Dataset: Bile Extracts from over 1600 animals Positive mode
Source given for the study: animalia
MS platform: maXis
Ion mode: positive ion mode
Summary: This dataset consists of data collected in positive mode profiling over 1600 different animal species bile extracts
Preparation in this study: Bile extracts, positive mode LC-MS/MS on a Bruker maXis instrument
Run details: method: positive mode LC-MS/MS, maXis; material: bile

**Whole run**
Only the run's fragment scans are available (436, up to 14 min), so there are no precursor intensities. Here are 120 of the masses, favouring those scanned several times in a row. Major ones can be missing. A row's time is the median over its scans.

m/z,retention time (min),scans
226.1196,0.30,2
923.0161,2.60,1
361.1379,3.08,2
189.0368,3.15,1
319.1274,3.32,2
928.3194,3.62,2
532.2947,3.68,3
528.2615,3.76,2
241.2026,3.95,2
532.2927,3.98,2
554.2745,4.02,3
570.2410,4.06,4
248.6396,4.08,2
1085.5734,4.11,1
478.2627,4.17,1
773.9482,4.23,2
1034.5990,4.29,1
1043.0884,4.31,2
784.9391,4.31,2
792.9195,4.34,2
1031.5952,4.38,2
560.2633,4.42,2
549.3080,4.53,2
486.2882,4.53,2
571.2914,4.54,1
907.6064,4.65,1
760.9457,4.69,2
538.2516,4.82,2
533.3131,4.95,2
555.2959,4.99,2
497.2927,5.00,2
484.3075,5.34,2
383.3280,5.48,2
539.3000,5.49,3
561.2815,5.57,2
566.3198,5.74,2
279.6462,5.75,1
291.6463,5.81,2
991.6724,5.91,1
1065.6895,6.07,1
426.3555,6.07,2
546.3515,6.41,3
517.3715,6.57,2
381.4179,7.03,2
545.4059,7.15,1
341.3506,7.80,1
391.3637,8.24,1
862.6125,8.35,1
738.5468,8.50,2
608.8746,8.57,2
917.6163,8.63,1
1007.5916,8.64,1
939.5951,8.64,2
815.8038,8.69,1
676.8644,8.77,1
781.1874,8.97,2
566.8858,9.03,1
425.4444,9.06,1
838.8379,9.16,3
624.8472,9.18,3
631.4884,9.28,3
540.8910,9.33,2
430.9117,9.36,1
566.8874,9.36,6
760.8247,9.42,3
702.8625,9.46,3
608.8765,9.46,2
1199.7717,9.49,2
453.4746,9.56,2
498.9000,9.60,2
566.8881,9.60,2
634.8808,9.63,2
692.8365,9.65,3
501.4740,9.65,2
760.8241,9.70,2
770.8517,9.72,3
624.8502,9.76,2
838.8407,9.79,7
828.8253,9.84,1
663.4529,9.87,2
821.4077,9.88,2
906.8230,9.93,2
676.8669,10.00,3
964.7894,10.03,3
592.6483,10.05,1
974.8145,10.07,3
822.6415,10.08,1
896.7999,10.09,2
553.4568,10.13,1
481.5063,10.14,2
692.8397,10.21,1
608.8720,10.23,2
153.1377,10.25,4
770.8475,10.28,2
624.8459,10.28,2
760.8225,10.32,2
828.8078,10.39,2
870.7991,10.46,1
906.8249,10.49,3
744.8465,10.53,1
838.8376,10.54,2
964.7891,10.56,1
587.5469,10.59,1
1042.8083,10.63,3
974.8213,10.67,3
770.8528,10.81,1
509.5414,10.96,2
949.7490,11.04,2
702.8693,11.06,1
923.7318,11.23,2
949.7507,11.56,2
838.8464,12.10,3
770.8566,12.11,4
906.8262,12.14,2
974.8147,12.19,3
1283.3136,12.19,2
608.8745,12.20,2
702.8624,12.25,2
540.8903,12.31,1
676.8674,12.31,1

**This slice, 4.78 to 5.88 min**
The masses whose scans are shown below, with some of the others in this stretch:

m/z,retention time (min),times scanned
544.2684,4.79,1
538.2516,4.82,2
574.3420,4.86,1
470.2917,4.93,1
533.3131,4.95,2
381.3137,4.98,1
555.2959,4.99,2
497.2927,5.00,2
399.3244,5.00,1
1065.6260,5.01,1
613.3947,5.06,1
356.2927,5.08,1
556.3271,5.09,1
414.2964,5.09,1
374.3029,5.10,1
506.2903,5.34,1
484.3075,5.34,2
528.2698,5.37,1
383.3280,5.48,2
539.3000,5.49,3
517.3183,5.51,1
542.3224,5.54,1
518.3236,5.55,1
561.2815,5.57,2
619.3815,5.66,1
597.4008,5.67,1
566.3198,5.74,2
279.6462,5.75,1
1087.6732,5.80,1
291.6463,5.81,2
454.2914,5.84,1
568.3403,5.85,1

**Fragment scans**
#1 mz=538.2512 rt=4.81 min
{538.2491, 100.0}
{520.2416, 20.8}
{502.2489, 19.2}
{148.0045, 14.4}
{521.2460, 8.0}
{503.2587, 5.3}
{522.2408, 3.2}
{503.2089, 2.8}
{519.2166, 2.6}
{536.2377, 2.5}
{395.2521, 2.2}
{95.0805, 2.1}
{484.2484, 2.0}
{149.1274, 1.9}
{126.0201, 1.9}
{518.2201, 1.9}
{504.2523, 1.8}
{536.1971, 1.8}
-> Losses from the precursor: H2O to 520.2416. Small ions: 149.1274 C6H17N2O2+.

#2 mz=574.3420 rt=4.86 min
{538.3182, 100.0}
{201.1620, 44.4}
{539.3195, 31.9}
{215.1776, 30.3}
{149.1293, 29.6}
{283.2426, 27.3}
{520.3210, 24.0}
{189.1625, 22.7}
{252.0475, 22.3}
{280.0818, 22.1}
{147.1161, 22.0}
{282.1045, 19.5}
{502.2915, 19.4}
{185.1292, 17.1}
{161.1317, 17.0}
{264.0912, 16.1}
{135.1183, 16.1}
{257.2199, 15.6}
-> Likely CC(CCC(O)C(C)C(=O)NCCS(=O)(=O)O)C1CCC2C3C(O)CC4CC(O)CCC4(C)C3CC(O)C12C or a close isomer (C29H51NO8S, [M+H]+). Likely class: Steroids and steroid derivatives. A better scan would help confirm this.
Annotated peaks:
  147.1161 C11H15+
  161.1317 C12H17+
  189.1625 C14H21+
  201.1620 C15H21+
  215.1776 C16H23+
  264.0912 C10H18NO5S+
  520.3210 C29H46NO7+
  538.3182 C29H48NO6S+ (2 H2O lost)
Ranked candidates for C29H51NO8S [M+H]+:
  CC(CCC(O)C(C)C(=O)NCCS(=O)(=O)O)C1CCC2C3C(O)CC4CC(O)CCC4(C)C3CC(O)C12C (0.27)
  something else (0.73)

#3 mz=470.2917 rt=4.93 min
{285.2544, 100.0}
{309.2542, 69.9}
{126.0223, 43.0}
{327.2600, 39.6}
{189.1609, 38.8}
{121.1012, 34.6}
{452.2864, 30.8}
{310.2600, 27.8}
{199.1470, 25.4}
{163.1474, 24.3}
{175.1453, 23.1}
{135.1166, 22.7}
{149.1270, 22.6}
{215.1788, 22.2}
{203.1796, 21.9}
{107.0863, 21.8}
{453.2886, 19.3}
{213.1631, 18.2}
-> Level 3: related to the [M+H-H2O]+ ion of a known compound, CC(CC(=O)NCCS(=O)(=O)O)C1CCC2C3C(O)CC4CC(O)CCC4(C)C3CCC12C, with +H2 (+2.0157 Da). (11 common, 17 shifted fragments) That gives C25H44NO5S+. Treat the relationship as a lead only.
Annotated peaks:
  107.0863 C8H11+
  121.1012 C9H13+
  126.0223 C2H8NO3S+
  135.1166 C10H15+
  163.1474 C12H19+
  199.1470 C15H19+
  203.1796 C15H23+
  213.1631 C16H21+
  215.1788 C16H23+
  285.2544 C21H33+ (C4H11NO5S lost)
  309.2542 C23H33+

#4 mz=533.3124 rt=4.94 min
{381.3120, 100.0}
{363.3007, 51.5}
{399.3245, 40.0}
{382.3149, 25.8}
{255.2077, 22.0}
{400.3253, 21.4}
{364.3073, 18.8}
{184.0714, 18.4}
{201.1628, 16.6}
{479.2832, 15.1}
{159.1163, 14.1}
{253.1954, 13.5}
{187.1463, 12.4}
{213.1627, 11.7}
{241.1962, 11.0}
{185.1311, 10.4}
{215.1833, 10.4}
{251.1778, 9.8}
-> The ion is C27H49O8S+. Some main peaks are unassigned, so the spectrum may be mixed.

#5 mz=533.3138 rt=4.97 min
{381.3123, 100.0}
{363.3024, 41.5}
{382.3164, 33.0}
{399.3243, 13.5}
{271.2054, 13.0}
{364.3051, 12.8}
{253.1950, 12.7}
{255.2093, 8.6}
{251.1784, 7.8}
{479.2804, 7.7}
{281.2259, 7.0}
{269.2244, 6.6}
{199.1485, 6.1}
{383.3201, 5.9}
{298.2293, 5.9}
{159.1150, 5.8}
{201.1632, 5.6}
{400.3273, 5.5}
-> The ion is C27H49O8S+. Some main peaks are unassigned, so the spectrum may be mixed.

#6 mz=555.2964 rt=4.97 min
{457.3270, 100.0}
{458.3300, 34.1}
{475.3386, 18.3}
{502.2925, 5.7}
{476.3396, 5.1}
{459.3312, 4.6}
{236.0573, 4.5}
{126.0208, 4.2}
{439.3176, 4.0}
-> Likely formula C27H48O8S ([M+Na]+, ion C27H48NaO8S+). Likely class: Steroids and steroid derivatives.
Annotated peaks:
  439.3176 C24H48NaO3S+ (C3O5 lost)
  457.3270 C27H46NaO4+ (H2O4S lost)
  475.3386 C27H48NaO5+ (SO3 lost)
Ranked candidates for C27H48O8S [M+Na]+:
  CC(CO)C(CCC(C)C1CCC2C3C(O)CC4CC(O)CCC4(C)C3CC(O)C12C)OS(=O)(=O)O (in silico) (0.07)
  CC(CCCC(CO)CO)C1CCC2C3C(O)CC4CC(OS(=O)(=O)O)CCC4(C)C3CC(O)C12C (0.03)
  something else (0.90)

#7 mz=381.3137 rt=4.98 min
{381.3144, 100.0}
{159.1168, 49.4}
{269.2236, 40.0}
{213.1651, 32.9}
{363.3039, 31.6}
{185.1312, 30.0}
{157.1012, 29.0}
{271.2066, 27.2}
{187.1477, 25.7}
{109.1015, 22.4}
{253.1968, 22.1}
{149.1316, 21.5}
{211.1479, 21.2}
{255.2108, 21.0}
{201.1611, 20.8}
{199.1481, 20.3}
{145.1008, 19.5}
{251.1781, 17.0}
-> The ion is C27H41O+.
Annotated peaks:
  109.1015 C8H13+
  145.1008 C11H13+
  149.1316 C11H17+
  157.1012 C12H13+
  159.1168 C12H15+
  185.1312 C14H17+ (C13H24O lost)
  187.1477 C14H19+ (C13H22O lost)
  199.1481 C15H19+ (C12H22O lost)
  211.1479 C16H19+ (C11H22O lost)
  213.1651 C16H21+ (C11H20O lost)
  251.1781 C19H23+ (C8H18O lost)
  253.1968 C19H25+ (C8H16O lost)
  255.2108 C19H27+ (C8H14O lost)
  269.2236 C20H29+ (C7H12O lost)
  271.2066 C19H27O+ (C8H14 lost)
  363.3039 C27H39+ (H2O lost)
  381.3144 C27H41O+ precursor

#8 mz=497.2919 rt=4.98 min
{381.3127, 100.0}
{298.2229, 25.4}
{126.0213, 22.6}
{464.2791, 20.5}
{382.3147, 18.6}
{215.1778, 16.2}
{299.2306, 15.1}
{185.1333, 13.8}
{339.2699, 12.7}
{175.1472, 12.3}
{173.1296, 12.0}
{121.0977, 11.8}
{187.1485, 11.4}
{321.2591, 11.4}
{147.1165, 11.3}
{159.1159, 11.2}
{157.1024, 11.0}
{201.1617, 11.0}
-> The ion is C27H45O6S+. Some main peaks are unassigned, so the spectrum may be mixed.

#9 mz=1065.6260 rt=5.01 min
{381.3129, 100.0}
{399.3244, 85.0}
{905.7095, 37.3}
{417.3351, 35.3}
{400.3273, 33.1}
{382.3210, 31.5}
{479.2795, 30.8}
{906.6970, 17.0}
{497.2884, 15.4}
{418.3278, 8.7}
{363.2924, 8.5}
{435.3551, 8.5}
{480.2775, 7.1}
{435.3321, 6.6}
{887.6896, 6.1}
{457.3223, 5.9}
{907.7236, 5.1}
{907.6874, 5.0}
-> Tentative composition C54H97O16S2+.
Annotated peaks:
  363.2924 C20H43O3S+
  381.3129 C27H41O+
  399.3244 C27H43O2+
  907.6874 C53H95O11+ (CH2O5S2 lost)

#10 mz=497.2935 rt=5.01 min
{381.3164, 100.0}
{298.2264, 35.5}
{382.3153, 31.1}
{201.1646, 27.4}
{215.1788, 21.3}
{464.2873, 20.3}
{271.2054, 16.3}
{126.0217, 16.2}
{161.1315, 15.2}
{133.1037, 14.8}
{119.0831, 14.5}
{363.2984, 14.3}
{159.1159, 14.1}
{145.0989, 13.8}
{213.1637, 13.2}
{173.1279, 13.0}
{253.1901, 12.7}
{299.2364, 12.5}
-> The ion is C27H45O6S+. A better scan would help confirm this.
Annotated peaks:
  133.1037 C7H17S+
  159.1159 C12H15+
  161.1315 C12H17+
  201.1646 C15H21+
  213.1637 C16H21+
  215.1788 C16H23+
  271.2054 C19H27O+
  299.2364 C21H31O+ (C6H14O5S lost)
  381.3164 C24H45OS+ (C3O5 lost)

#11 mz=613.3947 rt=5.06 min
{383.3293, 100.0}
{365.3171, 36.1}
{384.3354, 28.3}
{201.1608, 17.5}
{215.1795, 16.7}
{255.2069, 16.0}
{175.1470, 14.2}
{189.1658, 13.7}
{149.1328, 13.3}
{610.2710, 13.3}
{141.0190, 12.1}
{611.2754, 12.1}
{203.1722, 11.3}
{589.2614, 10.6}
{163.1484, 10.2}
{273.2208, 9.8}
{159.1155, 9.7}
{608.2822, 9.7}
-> Likely formula C33H56O10 ([M+H]+, ion C33H57O10+). A better scan would help confirm this.
Annotated peaks:
  141.0190 C6H5O4+
  149.1328 C11H17+
  159.1155 C12H15+
  163.1484 C12H19+
  175.1470 C13H19+
  215.1795 C16H23+
  273.2208 C19H29O+
  383.3293 C27H43O+

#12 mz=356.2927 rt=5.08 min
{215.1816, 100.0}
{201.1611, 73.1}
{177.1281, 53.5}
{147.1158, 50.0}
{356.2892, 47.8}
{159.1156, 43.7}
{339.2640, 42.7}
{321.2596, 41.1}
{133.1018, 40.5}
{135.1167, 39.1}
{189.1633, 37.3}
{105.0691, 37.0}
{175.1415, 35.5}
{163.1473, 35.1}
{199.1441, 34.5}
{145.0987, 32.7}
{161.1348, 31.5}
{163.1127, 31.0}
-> Tentative composition C24H38NO+.

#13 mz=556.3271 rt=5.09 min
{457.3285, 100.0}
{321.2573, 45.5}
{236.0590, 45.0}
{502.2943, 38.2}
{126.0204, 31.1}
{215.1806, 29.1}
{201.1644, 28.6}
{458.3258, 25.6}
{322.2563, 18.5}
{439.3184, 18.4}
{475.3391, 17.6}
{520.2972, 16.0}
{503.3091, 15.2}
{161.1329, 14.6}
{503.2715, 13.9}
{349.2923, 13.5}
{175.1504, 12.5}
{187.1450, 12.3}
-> Likely formula C29H49NO7S ([M+H]+, ion C29H50NO7S+).
Annotated peaks:
  126.0204 C2H8NO3S+
  161.1329 C12H17+
  175.1504 C10H23S+
  201.1644 C15H21+
  236.0590 C8H14NO5S+
  457.3285 C29H45O4+
  475.3391 C29H47O5+ (H3NO2S lost)
Ranked candidates for C29H49NO7S [M+H]+:
  CC(C(=O)CCC(C)C1CCC2C3C(O)CC4CC(O)CCC4(C)C3CCC12C)C(=O)NCCS(=O)(=O)O (in silico) (0.13)
  something else (0.87)

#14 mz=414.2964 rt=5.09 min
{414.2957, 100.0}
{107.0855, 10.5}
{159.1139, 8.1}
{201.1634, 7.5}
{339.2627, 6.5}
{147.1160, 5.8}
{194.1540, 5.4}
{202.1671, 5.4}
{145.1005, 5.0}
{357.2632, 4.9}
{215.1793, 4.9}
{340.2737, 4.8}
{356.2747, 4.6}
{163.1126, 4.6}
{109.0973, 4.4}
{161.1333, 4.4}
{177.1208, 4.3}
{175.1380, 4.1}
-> The ion is C26H40NO3+. A better scan would help confirm this.

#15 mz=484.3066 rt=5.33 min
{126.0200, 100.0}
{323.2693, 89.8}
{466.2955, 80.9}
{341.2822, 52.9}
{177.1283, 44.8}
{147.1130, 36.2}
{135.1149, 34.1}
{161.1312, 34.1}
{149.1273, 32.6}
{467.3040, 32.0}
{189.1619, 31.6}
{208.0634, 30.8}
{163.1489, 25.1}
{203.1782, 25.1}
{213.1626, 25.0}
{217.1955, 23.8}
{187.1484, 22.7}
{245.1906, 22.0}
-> The ion is C26H46NO5S+.
Annotated peaks:
  161.1312 C12H17+
  163.1489 C12H19+
  177.1283 C12H17O+
  187.1484 C14H19+
  189.1619 C14H21+
  203.1782 C15H23+
  208.0634 C7H14NO4S+
  213.1626 C16H21+
  217.1955 C16H25+
  341.2822 C24H37O+
  466.2955 C26H44NO4S+ (H2O lost)

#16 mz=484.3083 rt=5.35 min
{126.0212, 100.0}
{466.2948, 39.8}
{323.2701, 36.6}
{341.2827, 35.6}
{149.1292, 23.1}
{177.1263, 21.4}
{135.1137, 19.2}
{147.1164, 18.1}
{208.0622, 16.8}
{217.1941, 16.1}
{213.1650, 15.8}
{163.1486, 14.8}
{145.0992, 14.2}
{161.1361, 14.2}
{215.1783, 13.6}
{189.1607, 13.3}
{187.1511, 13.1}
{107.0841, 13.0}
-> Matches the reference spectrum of Taurolithocholic acid. Formula C26H45NO5S, ion [M+H]+, structure CC(CCC(=O)NCCS(=O)(=O)O)C1CCC2C3CCC4CC(O)CCC4(C)C3CCC12C. The spectrum does not separate it from CC(CCC(=O)NCCS(=O)(=O)O)C1CCC2C3CCC4CCCCC4(C)C3CC(O)C12C.
Annotated peaks:
  107.0841 C8H11+
  126.0212 C2H8NO3S+
  147.1164 C11H15+
  161.1361 C9H21S+
  163.1486 C12H19+
  177.1263 C12H17O+
  187.1511 C11H23S+
  208.0622 C7H14NO4S+
  215.1783 C16H23+
  217.1941 C16H25+
  323.2701 C24H35+
  341.2827 C24H37O+
  466.2948 C26H44NO4S+ (H2O lost)

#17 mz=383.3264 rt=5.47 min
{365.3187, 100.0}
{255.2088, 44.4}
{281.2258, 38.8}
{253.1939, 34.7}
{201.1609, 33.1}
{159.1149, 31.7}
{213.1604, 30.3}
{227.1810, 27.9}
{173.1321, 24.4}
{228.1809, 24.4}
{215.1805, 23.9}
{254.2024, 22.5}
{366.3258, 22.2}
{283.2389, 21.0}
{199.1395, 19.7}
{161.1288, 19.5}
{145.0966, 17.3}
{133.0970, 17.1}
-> Likely formula C27H46O3 ([M+H-2H2O]+, ion C27H43O+).
Annotated peaks:
  173.1321 C13H17+
  215.1805 C16H23+ (C11H20O lost)
  227.1810 C17H23+ (C10H20O lost)
  253.1939 C19H25+ (C8H18O lost)
  255.2088 C19H27+ (C8H16O lost)
  281.2258 C21H29+ (C6H14O lost)
  283.2389 C21H31+ (C6H12O lost)
  365.3187 C27H41+ (H2O lost)
Ranked candidates for C27H46O3 [M+H-2H2O]+:
  CC(C)=CCCC(C)C1CCC2C3C(O)CC4CC(O)CCC4(C)C3CC(O)C12C (0.11)
  something else (0.89)

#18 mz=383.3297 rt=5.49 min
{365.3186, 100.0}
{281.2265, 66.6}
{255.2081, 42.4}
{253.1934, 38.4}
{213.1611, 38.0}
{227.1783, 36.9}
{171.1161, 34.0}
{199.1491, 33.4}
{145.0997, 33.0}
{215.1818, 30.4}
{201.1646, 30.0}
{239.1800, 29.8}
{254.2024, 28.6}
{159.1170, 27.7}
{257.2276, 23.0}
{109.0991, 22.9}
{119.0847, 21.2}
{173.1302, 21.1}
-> The ion is C27H43O+. Likely class: Steroids and steroid derivatives.
Annotated peaks:
  119.0847 C9H11+
  145.0997 C11H13+
  159.1170 C12H15+
  171.1161 C13H15+
  199.1491 C15H19+ (C12H24O lost)
  201.1646 C15H21+ (C12H22O lost)
  227.1783 C17H23+ (C10H20O lost)
  239.1800 C18H23+ (C9H20O lost)
  253.1934 C19H25+ (C8H18O lost)
  255.2081 C19H27+ (C8H16O lost)
  257.2276 C19H29+ (C8H14O lost)
  281.2265 C21H29+ (C6H14O lost)
  365.3186 C27H41+ (H2O lost)

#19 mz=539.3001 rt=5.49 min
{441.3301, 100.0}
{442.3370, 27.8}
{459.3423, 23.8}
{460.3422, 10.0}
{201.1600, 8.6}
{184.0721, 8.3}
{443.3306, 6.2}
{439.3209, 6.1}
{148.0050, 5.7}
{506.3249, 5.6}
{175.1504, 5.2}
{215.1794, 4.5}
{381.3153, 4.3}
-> Likely formula C27H48O7S ([M+Na]+, ion C27H48NaO7S+).
Annotated peaks:
  175.1504 C10H23S+
  215.1794 C16H23+
  441.3301 C27H46NaO3+ (H2O4S lost)
  459.3423 C27H48NaO4+ (SO3 lost)
Ranked candidates for C27H48O7S [M+Na]+:
  CC(CO)CCCC(C)C1CCC2C3C(O)CC4C(O)C(OS(=O)(=O)O)CCC4(C)C3CCC12C (0.07)
  CC(C)C(CCC(C)C1CC(O)C2C3CC(O)C4CC(O)CCC4(C)C3CCC12C)OS(=O)(=O)O (0.07)
  something else (0.86)

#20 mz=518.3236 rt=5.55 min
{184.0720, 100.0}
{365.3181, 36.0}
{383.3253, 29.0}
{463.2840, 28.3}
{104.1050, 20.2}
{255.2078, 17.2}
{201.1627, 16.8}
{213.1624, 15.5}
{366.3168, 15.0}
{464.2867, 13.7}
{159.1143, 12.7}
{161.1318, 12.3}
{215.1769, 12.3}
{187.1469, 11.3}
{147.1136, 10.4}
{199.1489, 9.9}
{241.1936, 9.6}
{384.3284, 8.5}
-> Tentatively the lipid LPC 18:3 (C26H48NO7P, [M+H]+).
Annotated peaks:
  161.1318 C12H17+
  184.0720 C5H15NO4P+
  187.1469 C14H19+
  199.1489 C15H19+
  201.1627 C15H21+
  213.1624 C16H21+
  241.1936 C18H25+
  365.3181 C20H46O3P+ (C6H3NO4 lost)

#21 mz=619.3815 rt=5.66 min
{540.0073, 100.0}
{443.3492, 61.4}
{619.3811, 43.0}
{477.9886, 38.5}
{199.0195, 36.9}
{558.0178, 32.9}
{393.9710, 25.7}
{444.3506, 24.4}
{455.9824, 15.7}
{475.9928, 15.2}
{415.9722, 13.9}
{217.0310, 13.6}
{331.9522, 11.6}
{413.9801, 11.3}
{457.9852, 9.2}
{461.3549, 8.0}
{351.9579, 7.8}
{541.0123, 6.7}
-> Tentative composition C33H56NaO9+. Some main peaks are unassigned, so the spectrum may be mixed.

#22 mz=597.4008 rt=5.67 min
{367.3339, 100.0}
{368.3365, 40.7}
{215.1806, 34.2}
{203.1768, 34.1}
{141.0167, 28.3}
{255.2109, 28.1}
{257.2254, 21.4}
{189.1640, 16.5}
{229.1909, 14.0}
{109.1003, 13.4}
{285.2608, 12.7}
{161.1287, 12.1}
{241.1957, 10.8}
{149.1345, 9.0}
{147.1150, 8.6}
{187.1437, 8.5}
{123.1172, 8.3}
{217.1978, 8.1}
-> Likely formula C33H56O9 ([M+H]+, ion C33H57O9+). A better scan would help confirm this.
Annotated peaks:
  109.1003 C8H13+
  123.1172 C9H15+
  141.0167 C6H5O4+
  189.1640 C14H21+
  215.1806 C16H23+
  241.1957 C18H25+
  255.2109 C19H27+
  257.2254 C19H29+
  367.3339 C27H43+

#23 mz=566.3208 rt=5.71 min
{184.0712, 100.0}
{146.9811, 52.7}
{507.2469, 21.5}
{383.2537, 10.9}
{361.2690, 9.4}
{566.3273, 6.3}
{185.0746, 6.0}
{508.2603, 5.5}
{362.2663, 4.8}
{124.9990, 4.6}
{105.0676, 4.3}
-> The ion is C28H50NNaO7P+.
Annotated peaks:
  146.9811 C2H5NaO4P+
  361.2690 C21H38NaO3+
  507.2469 C25H41NaO7P+ (C3H9N lost)
  566.3273 C28H50NNaO7P+ precursor

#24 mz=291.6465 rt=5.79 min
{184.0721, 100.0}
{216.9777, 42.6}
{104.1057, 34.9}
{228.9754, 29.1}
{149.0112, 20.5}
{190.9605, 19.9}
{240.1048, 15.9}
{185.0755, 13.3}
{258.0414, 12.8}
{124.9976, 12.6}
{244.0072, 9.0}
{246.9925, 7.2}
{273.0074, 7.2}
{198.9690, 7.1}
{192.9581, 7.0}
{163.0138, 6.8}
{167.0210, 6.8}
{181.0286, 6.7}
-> No confident match or formula.

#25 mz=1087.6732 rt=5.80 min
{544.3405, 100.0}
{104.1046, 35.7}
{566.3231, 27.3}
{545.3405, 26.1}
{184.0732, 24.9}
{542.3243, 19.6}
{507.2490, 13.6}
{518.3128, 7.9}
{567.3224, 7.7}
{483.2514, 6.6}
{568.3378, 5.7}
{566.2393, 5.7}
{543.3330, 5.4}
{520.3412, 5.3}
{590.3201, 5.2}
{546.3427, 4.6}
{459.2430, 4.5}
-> The ion is C56H101N2O14P2+. Some main peaks are unassigned, so the spectrum may be mixed.

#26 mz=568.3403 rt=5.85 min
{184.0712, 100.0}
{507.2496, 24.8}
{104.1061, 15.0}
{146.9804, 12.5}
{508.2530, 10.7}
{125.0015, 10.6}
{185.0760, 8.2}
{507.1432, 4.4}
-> Probably LPC 22:6, C30H50NO7P, as [M+H]+.
Annotated peaks:
  104.1061 C5H14NO+

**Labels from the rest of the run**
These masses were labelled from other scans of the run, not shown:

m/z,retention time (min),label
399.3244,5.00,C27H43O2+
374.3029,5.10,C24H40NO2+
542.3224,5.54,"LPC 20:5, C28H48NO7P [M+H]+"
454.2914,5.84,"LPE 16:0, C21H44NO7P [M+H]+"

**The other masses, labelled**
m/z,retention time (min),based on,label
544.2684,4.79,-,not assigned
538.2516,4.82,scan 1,not assigned
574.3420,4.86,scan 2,"likely CC(CCC(O)C(C)C(=O)NCCS(=O)(=O)O)C1CCC2C3C(O)CC4CC(O)CCC4(C)C3CC(O)C12C or an isomer, C29H51NO8S [M+H]+"
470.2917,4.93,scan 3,C25H44NO5S+
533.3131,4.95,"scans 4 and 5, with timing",probably [M+H]+ of the molecule that gives 555.2959 (C27H48O8S)
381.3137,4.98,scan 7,C27H41O+
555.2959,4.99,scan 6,probably C27H48O8S [M+Na]+
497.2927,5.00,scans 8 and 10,probably C27H45O6S+ (the spectrum may be mixed)
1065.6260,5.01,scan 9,tentatively C54H97O16S2+
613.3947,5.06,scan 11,probably C33H56O10 [M+H]+
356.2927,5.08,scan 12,tentatively C24H38NO+
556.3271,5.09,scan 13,probably C29H49NO7S [M+H]+
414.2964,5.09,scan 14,probably C26H40NO3+
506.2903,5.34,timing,probably [M+Na]+ of the molecule that gives 484.3075 (putatively Taurolithocholic acid or an isomer)
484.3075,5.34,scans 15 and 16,"putatively Taurolithocholic acid or an isomer, C26H45NO5S [M+H]+"
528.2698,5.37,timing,probably [M+2Na-H]+ of the molecule that gives 484.3075 (putatively Taurolithocholic acid or an isomer)
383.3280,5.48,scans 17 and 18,probably C27H46O3 [M+H-2H2O]+
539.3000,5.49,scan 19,probably C27H48O7S [M+Na]+
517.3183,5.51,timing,probably [M+H]+ of the molecule that gives 539.3000 (C27H48O7S)
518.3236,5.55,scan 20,"tentatively LPC 18:3, C26H48NO7P [M+H]+"
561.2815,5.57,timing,probably [M+2Na-H]+ of the molecule that gives 539.3000 (C27H48O7S)
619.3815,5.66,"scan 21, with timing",probably [M+Na]+ of the molecule that gives 597.4008 (C33H56O9)
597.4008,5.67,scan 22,probably C33H56O9 [M+H]+
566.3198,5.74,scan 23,C28H50NNaO7P+
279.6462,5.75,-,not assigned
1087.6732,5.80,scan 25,probably C56H101N2O14P2+ (the spectrum may be mixed)
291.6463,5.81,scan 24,not assigned
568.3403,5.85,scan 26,"likely LPC 22:6, C30H50NO7P [M+H]+"

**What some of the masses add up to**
- At 4.99 min, 2 masses probably come from one molecule, C27H48O8S: 555.2959 [M+Na]+ and 533.3131 [M+H]+.
- At 5.34 min, 3 masses probably come from one molecule, putatively Taurolithocholic acid or an isomer (C26H45NO5S): 484.3075 [M+H]+, 506.2903 [M+Na]+ and 528.2698 [M+2Na-H]+.
- At 5.49 min, 3 masses probably come from one molecule, C27H48O7S: 539.3000 [M+Na]+, 517.3183 [M+H]+ and 561.2815 [M+2Na-H]+.
- At 5.67 min, 2 masses probably come from one molecule, C33H56O9: 597.4008 [M+H]+ and 619.3815 [M+Na]+.